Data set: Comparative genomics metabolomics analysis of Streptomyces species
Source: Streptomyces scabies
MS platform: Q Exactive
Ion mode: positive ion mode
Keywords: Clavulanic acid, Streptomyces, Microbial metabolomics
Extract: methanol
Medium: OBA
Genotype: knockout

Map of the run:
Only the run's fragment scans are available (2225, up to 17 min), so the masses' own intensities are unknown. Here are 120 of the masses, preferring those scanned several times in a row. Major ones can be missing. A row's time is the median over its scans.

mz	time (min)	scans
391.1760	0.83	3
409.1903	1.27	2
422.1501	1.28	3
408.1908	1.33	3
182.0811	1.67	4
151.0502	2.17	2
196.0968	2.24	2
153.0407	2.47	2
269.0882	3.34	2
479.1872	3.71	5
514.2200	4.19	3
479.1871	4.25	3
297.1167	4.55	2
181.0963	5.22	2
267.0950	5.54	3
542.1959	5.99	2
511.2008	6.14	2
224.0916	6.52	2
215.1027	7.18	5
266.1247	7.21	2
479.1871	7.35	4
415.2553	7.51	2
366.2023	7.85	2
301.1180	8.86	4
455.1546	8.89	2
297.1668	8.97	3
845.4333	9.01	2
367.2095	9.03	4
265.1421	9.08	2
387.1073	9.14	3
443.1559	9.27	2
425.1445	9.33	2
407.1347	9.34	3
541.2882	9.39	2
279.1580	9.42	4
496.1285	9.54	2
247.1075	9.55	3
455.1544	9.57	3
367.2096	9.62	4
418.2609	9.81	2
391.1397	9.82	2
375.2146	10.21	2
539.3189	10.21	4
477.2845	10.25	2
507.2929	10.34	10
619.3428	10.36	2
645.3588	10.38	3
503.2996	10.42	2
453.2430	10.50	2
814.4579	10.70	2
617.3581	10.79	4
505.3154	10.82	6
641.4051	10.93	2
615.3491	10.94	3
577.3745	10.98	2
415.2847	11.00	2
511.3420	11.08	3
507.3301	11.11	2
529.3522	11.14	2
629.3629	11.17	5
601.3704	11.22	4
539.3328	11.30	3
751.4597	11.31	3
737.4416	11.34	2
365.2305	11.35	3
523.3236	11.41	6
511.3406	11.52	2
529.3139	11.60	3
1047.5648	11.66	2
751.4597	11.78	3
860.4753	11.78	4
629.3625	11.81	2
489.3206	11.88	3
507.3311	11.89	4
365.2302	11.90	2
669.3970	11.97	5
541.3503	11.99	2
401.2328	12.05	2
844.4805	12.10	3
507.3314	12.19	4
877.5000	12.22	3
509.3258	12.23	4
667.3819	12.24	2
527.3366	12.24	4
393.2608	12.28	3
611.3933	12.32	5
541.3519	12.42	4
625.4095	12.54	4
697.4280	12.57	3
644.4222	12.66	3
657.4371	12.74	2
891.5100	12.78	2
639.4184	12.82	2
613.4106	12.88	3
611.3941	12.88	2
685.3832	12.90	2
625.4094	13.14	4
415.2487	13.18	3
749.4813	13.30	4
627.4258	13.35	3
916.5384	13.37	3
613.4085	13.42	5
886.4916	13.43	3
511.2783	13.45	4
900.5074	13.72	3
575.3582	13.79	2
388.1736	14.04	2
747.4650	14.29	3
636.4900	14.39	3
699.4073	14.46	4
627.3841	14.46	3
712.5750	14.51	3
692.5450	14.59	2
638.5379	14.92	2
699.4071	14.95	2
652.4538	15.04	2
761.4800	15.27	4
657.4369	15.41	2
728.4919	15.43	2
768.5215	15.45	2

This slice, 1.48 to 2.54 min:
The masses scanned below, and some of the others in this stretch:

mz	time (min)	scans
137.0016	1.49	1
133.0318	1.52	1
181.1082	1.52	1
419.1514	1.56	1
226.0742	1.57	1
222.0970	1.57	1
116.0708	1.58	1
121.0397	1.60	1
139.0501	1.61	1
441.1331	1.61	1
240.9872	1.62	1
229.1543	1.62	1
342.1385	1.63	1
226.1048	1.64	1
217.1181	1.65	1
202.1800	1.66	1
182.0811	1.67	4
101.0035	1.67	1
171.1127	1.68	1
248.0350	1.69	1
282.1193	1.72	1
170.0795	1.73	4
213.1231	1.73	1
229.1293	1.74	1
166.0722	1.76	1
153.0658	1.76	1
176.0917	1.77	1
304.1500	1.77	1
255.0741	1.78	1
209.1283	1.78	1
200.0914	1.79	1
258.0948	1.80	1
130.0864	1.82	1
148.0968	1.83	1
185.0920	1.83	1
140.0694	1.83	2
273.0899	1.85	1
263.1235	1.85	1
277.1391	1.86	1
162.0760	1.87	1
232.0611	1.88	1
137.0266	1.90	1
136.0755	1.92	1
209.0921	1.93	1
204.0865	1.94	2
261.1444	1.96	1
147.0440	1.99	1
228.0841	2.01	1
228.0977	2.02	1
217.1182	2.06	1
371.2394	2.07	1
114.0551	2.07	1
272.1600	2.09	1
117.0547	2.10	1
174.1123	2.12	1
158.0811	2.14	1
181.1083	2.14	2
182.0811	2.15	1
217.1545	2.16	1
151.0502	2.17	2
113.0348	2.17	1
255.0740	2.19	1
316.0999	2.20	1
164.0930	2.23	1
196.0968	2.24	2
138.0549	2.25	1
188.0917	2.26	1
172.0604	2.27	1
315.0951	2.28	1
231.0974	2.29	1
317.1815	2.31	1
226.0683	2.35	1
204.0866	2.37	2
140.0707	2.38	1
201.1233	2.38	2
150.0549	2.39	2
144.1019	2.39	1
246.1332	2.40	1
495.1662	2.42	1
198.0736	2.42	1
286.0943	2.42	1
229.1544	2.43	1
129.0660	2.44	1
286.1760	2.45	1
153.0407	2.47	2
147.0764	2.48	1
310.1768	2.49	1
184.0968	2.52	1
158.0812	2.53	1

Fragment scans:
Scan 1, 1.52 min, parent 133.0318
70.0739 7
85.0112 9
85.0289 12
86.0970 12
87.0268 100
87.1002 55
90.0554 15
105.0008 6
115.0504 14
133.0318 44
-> Losses from the precursor: CH2O2 to 87.0268, CH4S to 85.0289. By mass alone: 85.0289 C4H5O2+. No formula scored well. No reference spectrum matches.

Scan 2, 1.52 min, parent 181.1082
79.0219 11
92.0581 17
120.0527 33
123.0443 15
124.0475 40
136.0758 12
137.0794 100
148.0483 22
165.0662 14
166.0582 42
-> The ion is C8H13N4O+. This scan alone may not settle the call. Much of the strong signal is not assigned to this ion.

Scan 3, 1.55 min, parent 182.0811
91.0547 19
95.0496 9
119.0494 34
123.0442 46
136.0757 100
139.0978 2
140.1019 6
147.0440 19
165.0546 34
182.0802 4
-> The ion is C9H12NO3+. (p = 1.00). Likely class: Carboxylic acids and derivatives.
Fragment ions:
m/z 182.0802 precursor
m/z 165.0546 C9H9O3+ (NH3 lost)
m/z 147.0440 C9H7O2+ (H2O + NH3 lost)
m/z 136.0757 C8H10NO+ (CH2O2 lost)
m/z 123.0442 C7H7O2+ (C2H5NO lost)
m/z 119.0494 C8H7O+ (CH5NO2 lost)
m/z 95.0496 C6H7O+ (C3H5NO2 lost)
m/z 91.0547 C7H7+ (C2H5NO3 lost)

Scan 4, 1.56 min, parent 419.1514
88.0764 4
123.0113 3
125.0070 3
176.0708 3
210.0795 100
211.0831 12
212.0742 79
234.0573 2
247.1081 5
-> The ion is C14H31N2O8S2+. (p = 0.97). Likely class: Oxazinanes.
Fragment ions:
m/z 212.0742 C10H14NO2S+
m/z 210.0795 C7H16NO4S+

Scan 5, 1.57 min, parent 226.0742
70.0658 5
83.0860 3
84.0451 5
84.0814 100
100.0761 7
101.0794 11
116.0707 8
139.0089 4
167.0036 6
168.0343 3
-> C7H16NO5S+; most likely C7H15NO5S as [M+H]+. No structure assigned. This scan alone may not settle the call. (p = 0.87).
Fragment ions:
m/z 116.0707 C5H10NO2+
m/z 100.0761 C5H10NO+
m/z 84.0814 C5H10N+
m/z 84.0451 C4H6NO+
m/z 70.0658 C4H8N+
Candidates for C7H15NO5S [M+H]+, with the chance of each:
0.44 3-(4-oxidomorpholin-4-ium-4-yl)propane-1-sulfonic acid, O=S(=O)(O)CCC[N+]1([O-])CCOCC1
0.56 other

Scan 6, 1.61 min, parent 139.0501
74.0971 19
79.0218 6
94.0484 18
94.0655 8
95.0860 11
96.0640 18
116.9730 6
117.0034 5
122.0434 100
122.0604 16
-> C6H7N2O2+; most likely C6H6N2O2 as [M+H]+. No structure assigned. Much of the strong signal is not assigned to this ion.

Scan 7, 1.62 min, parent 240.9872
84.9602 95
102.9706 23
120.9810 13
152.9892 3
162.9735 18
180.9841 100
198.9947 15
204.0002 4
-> Reads as inorganic or metal-containing ion. (p = 0.80)

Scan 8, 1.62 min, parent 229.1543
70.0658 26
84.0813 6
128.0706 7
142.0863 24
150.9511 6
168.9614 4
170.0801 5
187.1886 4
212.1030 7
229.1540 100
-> [M]+ of C11H21N2O3; best candidate, uncertain: Tmap, CC(C(=O)N1CCCC1C(=O)[O-])[N+](C)(C)C. (p = 0.64). Likely class: Carboxylic acids and derivatives.
Fragment ions:
m/z 229.1540 precursor
m/z 142.0863 C7H12NO2+ (C4H9NO lost)
m/z 128.0706 C6H10NO2+
m/z 84.0813 C5H10N+
m/z 70.0658 C4H8N+
Candidates for C11H20N2O3 [M]+, with the chance of each:
0.64 Tmap, CC(C(=O)N1CCCC1C(=O)[O-])[N+](C)(C)C
0.36 other

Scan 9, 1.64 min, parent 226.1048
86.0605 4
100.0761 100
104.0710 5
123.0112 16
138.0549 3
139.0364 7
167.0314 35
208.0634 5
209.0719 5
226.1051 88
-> C9H17NNaO4+; most likely C9H17NO4 as [M+Na]+. No structure assigned. (p = 0.81).
Fragment ions:
m/z 226.1051 precursor
m/z 167.0314 C6H8NaO4+ (C3H9N lost)
m/z 139.0364 C5H8NaO3+ (C4H9NO lost)
m/z 104.0710 C4H10NO2+
m/z 100.0761 C5H10NO+

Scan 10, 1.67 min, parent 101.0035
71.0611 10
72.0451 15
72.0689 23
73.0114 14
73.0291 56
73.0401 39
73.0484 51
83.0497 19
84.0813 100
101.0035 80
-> No formula scored well. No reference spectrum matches.

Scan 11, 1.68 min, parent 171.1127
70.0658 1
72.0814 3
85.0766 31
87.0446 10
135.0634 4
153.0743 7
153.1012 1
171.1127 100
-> C8H15N2O2+; most likely C8H14N2O2 as [M+H]+. No structure assigned. (p = 0.89).
Fragment ions:
m/z 171.1127 precursor
m/z 87.0446 C4H7O2+ (C4H8N2 lost)
m/z 85.0766 C4H9N2+ (C4H6O2 lost)
m/z 72.0814 C4H10N+ (C4H5NO2 lost)
Candidates for C8H14N2O2 [M+H]+, with the chance of each:
0.14 4-(3,4-dihydro-2H-pyrrol-5-ylamino)butanoic acid, O=C(O)CCCNC1=NCCC1
0.86 other

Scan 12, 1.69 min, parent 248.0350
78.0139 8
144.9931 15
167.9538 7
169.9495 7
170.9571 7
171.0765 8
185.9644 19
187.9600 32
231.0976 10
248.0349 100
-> No formula scored well. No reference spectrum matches.

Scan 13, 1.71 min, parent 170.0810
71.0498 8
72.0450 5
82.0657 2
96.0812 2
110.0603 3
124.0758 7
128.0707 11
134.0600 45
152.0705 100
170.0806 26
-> The ion is C8H12NO3+. (p = 1.00). Likely class: Pyridines and derivatives.
Fragment ions:
m/z 170.0806 precursor
m/z 152.0705 C8H10NO2+ (H2O lost)
m/z 134.0600 C8H8NO+ (2 H2O lost)
m/z 128.0707 C6H10NO2+ (C2H2O lost)
m/z 124.0758 C7H10NO+ (CH2O2 lost)
m/z 72.0450 C3H6NO+ (C5H6O2 lost)
m/z 71.0498 C4H7O+ (C4H5NO2 lost)

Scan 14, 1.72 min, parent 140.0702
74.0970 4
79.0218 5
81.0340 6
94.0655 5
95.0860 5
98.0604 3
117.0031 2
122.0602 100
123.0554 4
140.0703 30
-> C7H10NO2+; most likely C7H9NO2 as [M+H]+. No structure assigned. (p = 0.89).
Fragment ions:
m/z 140.0703 precursor
m/z 122.0602 C7H8NO+ (H2O lost)
m/z 94.0655 C6H8N+ (CH2O2 lost)
m/z 81.0340 C5H5O+ (C2H5NO lost)

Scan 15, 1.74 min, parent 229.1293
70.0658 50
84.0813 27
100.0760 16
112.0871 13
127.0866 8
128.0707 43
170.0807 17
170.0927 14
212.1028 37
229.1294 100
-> C9H17N4O3+; most likely C9H16N4O3 as [M+H]+. No structure assigned. (p = 0.77). Likely class: Carboxylic acids and derivatives.
Fragment ions:
m/z 229.1294 precursor
m/z 212.1028 C9H14N3O3+ (NH3 lost)
m/z 170.0927 C7H12N3O2+ (C2H5NO lost)
m/z 170.0807 C8H12NO3+ (CH5N3 lost)
m/z 128.0707 C6H10NO2+
m/z 127.0866 C6H11N2O+
m/z 112.0871 C5H10N3+
m/z 100.0760 C5H10NO+
m/z 84.0813 C5H10N+
m/z 70.0658 C4H8N+

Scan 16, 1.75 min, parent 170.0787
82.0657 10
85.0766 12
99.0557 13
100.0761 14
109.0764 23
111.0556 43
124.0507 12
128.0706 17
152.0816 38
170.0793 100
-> Best ion formula, uncertain: C4H8N7O+. This scan alone may not settle the call. Much of the strong signal is not assigned to this ion.

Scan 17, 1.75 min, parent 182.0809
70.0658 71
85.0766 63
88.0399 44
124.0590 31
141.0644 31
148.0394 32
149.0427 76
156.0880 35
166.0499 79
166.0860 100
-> C9H12NO3+; most likely C9H11NO3 as [M+H]+. No structure assigned.

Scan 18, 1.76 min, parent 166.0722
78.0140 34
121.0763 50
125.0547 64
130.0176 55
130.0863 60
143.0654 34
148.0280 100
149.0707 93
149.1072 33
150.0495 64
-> Best ion formula, uncertain: C6H8N5O+. This scan alone may not settle the call. Much of the strong signal is not assigned to this ion.

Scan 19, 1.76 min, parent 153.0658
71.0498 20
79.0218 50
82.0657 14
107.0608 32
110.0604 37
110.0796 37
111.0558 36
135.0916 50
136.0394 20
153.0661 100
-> C7H9N2O2+; most likely C7H8N2O2 as [M+H]+. No structure assigned. (p = 0.97).
Fragment ions:
m/z 153.0661 precursor
m/z 136.0394 C7H6NO2+ (NH3 lost)
m/z 111.0558 C5H7N2O+ (C2H2O lost)
m/z 110.0604 C6H8NO+ (HNCO lost)
m/z 107.0608 C6H7N2+ (CH2O2 lost)
m/z 82.0657 C5H8N+ (C2HNO2 lost)
m/z 71.0498 C4H7O+ (C3H2N2O lost)
Candidates for C7H8N2O2 [M+H]+, with the chance of each:
0.10 N1-Methyl-2-pyridone-5-carboxamide, Cn1cc(C(N)=O)ccc1=O
0.08 3,5-diaminobenzoic acid, Nc1cc(N)cc(C(=O)O)c1
0.04 4,5,7,8-tetrahydro-[1,3]oxazolo[5,4-c]azepin-6-one, O=C1CCc2ncoc2CN1
0.78 other

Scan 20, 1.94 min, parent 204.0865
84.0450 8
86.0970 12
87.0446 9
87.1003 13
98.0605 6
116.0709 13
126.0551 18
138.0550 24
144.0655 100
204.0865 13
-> The ion is C8H14NO5+. (p = 1.00).
Fragment ions:
m/z 204.0865 precursor
m/z 144.0655 C6H10NO3+ (C2H4O2 lost)
m/z 138.0550 C7H8NO2+
m/z 126.0551 C6H8NO2+ (C2H6O3 lost)
m/z 116.0709 C5H10NO2+ (C3H4O3 lost)
m/z 98.0605 C5H8NO+
m/z 87.0446 C4H7O2+
m/z 86.0970 C5H12N+
m/z 84.0450 C4H6NO+

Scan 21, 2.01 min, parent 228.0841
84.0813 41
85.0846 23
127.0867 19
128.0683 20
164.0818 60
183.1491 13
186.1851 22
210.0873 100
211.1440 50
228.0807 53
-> By mass alone: 164.0818 C8H10N3O+, 84.0813 C5H10N+. Often a marker: 84.0813 (lysine or pipecolate immonium); isomers are possible. No formula scored well. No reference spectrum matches.

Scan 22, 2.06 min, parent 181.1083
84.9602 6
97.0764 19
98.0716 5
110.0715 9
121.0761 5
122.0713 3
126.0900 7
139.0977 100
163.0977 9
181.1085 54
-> The ion is C8H13N4O+. (p = 1.00).
Fragment ions:
m/z 181.1085 precursor
m/z 163.0977 C8H11N4+ (H2O lost)
m/z 139.0977 C6H11N4+ (C2H2O lost)
m/z 121.0761 C7H9N2+ (CH4N2O lost)
m/z 110.0715 C5H8N3+ (C3H5NO lost)
m/z 98.0716 C4H8N3+ (C4H5NO lost)
m/z 97.0764 C5H9N2+ (C3H4N2O lost)

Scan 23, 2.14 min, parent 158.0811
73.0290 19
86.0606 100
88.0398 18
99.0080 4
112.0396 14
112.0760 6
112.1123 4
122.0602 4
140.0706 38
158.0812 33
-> The ion is C7H12NO3+. (p = 1.00).
Fragment ions:
m/z 158.0812 precursor
m/z 140.0706 C7H10NO2+ (H2O lost)
m/z 112.0760 C6H10NO+ (CH2O2 lost)
m/z 112.0396 C5H6NO2+ (C2H6O lost)
m/z 88.0398 C3H6NO2+ (C4H6O lost)
m/z 86.0606 C4H8NO+ (C3H4O2 lost)
m/z 73.0290 C3H5O2+ (C4H7NO lost)

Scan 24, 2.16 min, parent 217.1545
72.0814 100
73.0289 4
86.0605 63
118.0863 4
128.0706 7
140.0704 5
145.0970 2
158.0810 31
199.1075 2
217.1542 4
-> C10H21N2O3+; most likely C10H20N2O3 as [M+H]+. No structure assigned. (p = 0.97). Likely class: Carboxylic acids and derivatives.
Fragment ions:
m/z 217.1542 precursor
m/z 158.0810 C7H12NO3+ (C3H9N lost)
m/z 140.0704 C7H10NO2+
m/z 128.0706 C6H10NO2+ (C4H11NO lost)
m/z 118.0863 C5H12NO2+ (C5H9NO lost)
m/z 86.0605 C4H8NO+
m/z 72.0814 C4H10N+

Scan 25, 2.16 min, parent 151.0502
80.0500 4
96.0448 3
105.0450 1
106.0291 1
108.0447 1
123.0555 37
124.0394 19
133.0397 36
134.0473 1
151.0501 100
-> C7H7N2O2+; most likely C7H6N2O2 as [M+H]+. No structure assigned. (p = 0.88).
Fragment ions:
m/z 151.0501 precursor
m/z 133.0397 C7H5N2O+ (H2O lost)
m/z 124.0394 C6H6NO2+ (HCN lost)
m/z 123.0555 C6H7N2O+ (CO lost)
m/z 96.0448 C5H6NO+ (C2HNO lost)
m/z 80.0500 C5H6N+ (C2HNO2 lost)

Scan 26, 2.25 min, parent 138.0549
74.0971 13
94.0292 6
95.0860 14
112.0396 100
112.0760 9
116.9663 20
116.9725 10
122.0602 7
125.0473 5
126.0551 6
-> The ion is C7H8NO2+. (p = 0.99).
Fragment ions:
m/z 112.0396 C5H6NO2+ (C2H2 lost)
m/z 94.0292 C5H4NO+ (C2H4O lost)

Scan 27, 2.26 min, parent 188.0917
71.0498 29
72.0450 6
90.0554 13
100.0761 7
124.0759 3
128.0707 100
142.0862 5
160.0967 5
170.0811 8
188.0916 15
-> C8H14NO4+; most likely C8H13NO4 as [M+H]+. No structure assigned. (p = 0.75).
Fragment ions:
m/z 188.0916 precursor
m/z 170.0811 C8H12NO3+ (H2O lost)
m/z 160.0967 C7H14NO3+ (CO lost)
m/z 142.0862 C7H12NO2+ (CH2O2 lost)
m/z 128.0707 C6H10NO2+ (C2H4O2 lost)
m/z 100.0761 C5H10NO+ (C3H4O3 lost)
m/z 90.0554 C3H8NO2+ (C5H6O2 lost)
m/z 72.0450 C3H6NO+
m/z 71.0498 C4H7O+

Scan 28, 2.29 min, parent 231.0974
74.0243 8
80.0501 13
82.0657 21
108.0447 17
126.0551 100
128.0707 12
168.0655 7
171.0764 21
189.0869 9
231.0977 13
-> C9H15N2O5+; most likely C9H14N2O5 as [M+H]+. No structure assigned. (p = 0.86). Likely class: Carboxylic acids and derivatives.
Fragment ions:
m/z 231.0977 precursor
m/z 189.0869 C7H13N2O4+ (C2H2O lost)
m/z 171.0764 C7H11N2O3+ (C2H4O2 lost)
m/z 168.0655 C8H10NO3+ (CH5NO2 lost)
m/z 128.0707 C6H10NO2+
m/z 126.0551 C6H8NO2+
m/z 108.0447 C6H6NO+
m/z 82.0657 C5H8N+
m/z 80.0501 C5H6N+
m/z 74.0243 C2H4NO2+

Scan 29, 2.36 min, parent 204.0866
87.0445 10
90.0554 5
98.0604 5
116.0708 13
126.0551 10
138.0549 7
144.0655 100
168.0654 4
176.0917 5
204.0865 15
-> The ion is C8H14NO5+. (p = 1.00).
Fragment ions:
m/z 204.0865 precursor
m/z 176.0917 C7H14NO4+ (CO lost)
m/z 144.0655 C6H10NO3+ (C2H4O2 lost)
m/z 138.0549 C7H8NO2+
m/z 126.0551 C6H8NO2+ (C2H6O3 lost)
m/z 116.0708 C5H10NO2+ (C3H4O3 lost)
m/z 98.0604 C5H8NO+
m/z 90.0554 C3H8NO2+
m/z 87.0445 C4H7O2+

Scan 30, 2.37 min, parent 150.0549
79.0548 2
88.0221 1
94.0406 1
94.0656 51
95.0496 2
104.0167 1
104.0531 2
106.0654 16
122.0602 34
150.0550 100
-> The ion is C8H8NO2+. (p = 1.00). Likely class: Pyridines and derivatives.
Fragment ions:
m/z 150.0550 precursor
m/z 122.0602 C7H8NO+ (CO lost)
m/z 106.0654 C7H8N+ (CO2 lost)
m/z 94.0656 C6H8N+ (C2O2 lost)
m/z 79.0548 C6H7+ (C2HNO2 lost)

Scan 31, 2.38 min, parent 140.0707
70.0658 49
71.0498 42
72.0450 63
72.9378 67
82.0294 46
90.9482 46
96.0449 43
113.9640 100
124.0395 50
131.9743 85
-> Best ion formula, uncertain: C7H10NO2+. (p = 0.86).
Fragment ions:
m/z 124.0395 C6H6NO2+ (CH4 lost)
m/z 96.0449 C5H6NO+ (C2H4O lost)
m/z 82.0294 C4H4NO+ (C3H6O lost)
m/z 72.0450 C3H6NO+ (C4H4O lost)
m/z 71.0498 C4H7O+ (C3H3NO lost)
m/z 70.0658 C4H8N+ (C3H2O2 lost)

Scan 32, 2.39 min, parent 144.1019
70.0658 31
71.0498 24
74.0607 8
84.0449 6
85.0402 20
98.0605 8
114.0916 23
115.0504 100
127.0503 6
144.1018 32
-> The ion is C7H14NO2+.

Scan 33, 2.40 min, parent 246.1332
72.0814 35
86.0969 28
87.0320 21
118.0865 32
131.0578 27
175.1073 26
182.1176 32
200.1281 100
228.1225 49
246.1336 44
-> The ion is C11H20NO5+. (p = 0.95). Likely class: Carboxylic acids and derivatives.
Fragment ions:
m/z 246.1336 precursor
m/z 228.1225 C11H18NO4+ (H2O lost)
m/z 200.1281 C10H18NO3+ (CH2O2 lost)
m/z 182.1176 C10H16NO2+ (CH2O2 + H2O lost)
m/z 118.0865 C5H12NO2+
m/z 86.0969 C5H12N+
m/z 72.0814 C4H10N+

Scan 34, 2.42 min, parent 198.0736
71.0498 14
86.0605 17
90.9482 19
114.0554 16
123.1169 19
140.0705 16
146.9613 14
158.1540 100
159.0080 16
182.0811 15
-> Best ion formula, uncertain: C7H13NNaO4+. This scan alone may not settle the call. Much of the strong signal is not assigned to this ion.

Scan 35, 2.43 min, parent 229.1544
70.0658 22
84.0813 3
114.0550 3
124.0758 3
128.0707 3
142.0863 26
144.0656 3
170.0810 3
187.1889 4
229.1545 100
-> [M]+ of C11H21N2O3; best candidate, uncertain: Tmap, CC(C(=O)N1CCCC1C(=O)[O-])[N+](C)(C)C. (p = 0.67). Likely class: Carboxylic acids and derivatives.
Fragment ions:
m/z 229.1545 precursor
m/z 170.0810 C8H12NO3+ (C3H9N lost)
m/z 144.0656 C6H10NO3+ (C5H11N lost)
m/z 142.0863 C7H12NO2+ (C4H9NO lost)
m/z 128.0707 C6H10NO2+
m/z 124.0758 C7H10NO+
m/z 114.0550 C5H8NO2+
m/z 84.0813 C5H10N+
m/z 70.0658 C4H8N+
Candidates for C11H20N2O3 [M]+, with the chance of each:
0.67 Tmap, CC(C(=O)N1CCCC1C(=O)[O-])[N+](C)(C)C
0.33 other

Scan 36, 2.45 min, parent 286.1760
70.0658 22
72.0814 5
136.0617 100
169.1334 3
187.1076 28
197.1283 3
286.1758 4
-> C13H24N3O4+; most likely C13H23N3O4 as [M+H]+. No structure assigned.

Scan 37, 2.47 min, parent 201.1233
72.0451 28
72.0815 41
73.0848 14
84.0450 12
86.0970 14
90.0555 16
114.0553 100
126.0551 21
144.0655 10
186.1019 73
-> Best ion formula, uncertain: C9H17N2O3+. (p = 0.89).
Fragment ions:
m/z 144.0655 C6H10NO3+ (C3H7N lost)
m/z 126.0551 C6H8NO2+ (C3H9NO lost)
m/z 114.0553 C5H8NO2+ (C4H9NO lost)
m/z 90.0555 C3H8NO2+
m/z 86.0970 C5H12N+
m/z 84.0450 C4H6NO+
m/z 72.0815 C4H10N+
m/z 72.0451 C3H6NO+

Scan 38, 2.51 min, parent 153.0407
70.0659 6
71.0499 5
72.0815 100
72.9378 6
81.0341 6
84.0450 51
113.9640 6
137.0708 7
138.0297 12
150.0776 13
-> Best ion formula, uncertain: C5H5N4O2+. This scan alone may not settle the call. Much of the strong signal is not assigned to this ion.

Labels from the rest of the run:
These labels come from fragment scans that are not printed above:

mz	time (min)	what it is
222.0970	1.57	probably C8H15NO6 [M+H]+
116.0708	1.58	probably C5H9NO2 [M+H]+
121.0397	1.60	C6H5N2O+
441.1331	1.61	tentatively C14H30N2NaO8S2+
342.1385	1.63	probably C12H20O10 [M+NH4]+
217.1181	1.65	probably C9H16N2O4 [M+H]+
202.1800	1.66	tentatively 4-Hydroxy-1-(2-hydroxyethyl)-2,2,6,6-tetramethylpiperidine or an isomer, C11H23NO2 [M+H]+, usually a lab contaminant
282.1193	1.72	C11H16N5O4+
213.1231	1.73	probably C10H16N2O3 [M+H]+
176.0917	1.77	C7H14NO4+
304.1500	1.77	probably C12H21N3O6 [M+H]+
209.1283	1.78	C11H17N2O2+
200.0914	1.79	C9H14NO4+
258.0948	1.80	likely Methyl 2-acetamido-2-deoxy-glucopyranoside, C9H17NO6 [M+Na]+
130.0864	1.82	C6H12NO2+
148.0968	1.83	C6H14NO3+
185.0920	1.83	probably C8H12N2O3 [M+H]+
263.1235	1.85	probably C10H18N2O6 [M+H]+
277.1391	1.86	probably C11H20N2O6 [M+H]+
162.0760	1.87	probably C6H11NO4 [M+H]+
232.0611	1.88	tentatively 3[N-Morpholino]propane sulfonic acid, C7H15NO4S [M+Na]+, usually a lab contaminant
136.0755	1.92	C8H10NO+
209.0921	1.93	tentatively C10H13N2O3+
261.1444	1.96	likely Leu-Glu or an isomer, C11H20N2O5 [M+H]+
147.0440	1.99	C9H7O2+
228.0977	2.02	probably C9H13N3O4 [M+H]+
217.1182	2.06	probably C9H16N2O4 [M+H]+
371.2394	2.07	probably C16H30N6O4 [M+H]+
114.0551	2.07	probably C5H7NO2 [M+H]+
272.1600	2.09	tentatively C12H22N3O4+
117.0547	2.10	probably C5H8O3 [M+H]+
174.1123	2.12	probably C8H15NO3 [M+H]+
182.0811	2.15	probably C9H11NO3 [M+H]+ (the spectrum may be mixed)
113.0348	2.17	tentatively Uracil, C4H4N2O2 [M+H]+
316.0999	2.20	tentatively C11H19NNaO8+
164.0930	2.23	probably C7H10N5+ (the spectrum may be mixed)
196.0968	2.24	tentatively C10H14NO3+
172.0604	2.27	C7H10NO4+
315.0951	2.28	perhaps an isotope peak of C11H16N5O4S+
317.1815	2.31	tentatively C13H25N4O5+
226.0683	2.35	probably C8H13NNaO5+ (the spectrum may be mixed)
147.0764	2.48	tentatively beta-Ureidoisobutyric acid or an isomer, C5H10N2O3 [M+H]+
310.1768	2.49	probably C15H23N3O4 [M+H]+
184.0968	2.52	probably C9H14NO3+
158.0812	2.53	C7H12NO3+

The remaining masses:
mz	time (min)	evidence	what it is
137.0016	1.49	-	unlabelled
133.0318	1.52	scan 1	unlabelled
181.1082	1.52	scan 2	probably C8H13N4O+ (the spectrum may be mixed)
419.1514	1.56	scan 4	C14H31N2O8S2+
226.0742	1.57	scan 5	probably C7H15NO5S [M+H]+
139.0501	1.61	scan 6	probably C6H6N2O2 [M+H]+ (the spectrum may be mixed)
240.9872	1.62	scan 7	probably an inorganic or metal-containing ion
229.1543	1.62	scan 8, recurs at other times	tentatively Tmap, C11H21N2O3 [M]+ (perhaps background, or a peak's tail)
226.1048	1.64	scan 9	probably C9H17NO4 [M+Na]+
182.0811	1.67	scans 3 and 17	probably C9H11NO3 [M+H]+
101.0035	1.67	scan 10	unlabelled
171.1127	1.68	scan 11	probably C8H14N2O2 [M+H]+
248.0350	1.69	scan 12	unlabelled
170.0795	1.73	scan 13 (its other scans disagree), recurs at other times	C8H12NO3+ (perhaps background, or a peak's tail)
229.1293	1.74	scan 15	probably C9H16N4O3 [M+H]+
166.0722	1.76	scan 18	tentatively C6H8N5O+ (the spectrum may be mixed)
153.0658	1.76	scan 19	probably C7H8N2O2 [M+H]+
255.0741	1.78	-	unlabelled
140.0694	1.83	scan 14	probably C7H9NO2 [M+H]+
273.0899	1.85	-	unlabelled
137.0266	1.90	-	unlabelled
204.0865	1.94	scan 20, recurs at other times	C8H14NO5+ (perhaps background, or a peak's tail)
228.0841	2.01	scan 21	unlabelled
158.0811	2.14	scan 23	C7H12NO3+
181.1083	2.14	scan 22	C8H13N4O+
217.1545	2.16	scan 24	probably C10H20N2O3 [M+H]+
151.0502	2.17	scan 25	probably C7H6N2O2 [M+H]+
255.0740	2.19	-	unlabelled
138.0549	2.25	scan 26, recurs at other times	C7H8NO2+ (perhaps background, or a peak's tail)
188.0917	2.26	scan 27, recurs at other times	probably C8H13NO4 [M+H]+ (perhaps background, or a peak's tail)
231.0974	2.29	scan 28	probably C9H14N2O5 [M+H]+
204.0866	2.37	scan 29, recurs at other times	C8H14NO5+ (perhaps background, or a peak's tail)
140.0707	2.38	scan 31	tentatively C7H10NO2+
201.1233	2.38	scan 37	tentatively C9H17N2O3+
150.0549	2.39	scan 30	C8H8NO2+
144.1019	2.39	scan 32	probably C7H14NO2+
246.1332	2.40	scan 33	C11H20NO5+
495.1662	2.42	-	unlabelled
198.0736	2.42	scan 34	tentatively C7H13NNaO4+ (the spectrum may be mixed)
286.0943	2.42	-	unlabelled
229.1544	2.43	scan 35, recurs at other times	tentatively Tmap, C11H21N2O3 [M]+ (perhaps background, or a peak's tail)
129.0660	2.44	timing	probably [M+H-H2O]+ of the molecule that gives 147.0764 (tentatively beta-Ureidoisobutyric acid or an isomer)
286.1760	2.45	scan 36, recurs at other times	probably C13H23N3O4 [M+H]+ (perhaps background, or a peak's tail)
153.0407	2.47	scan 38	tentatively C5H5N4O2+ (the spectrum may be mixed)

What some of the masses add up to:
- At 2.48 min, 2 masses probably come from one molecule, tentatively beta-Ureidoisobutyric acid or an isomer (C5H10N2O3): 147.0764 [M+H]+ and 129.0660 [M+H-H2O]+.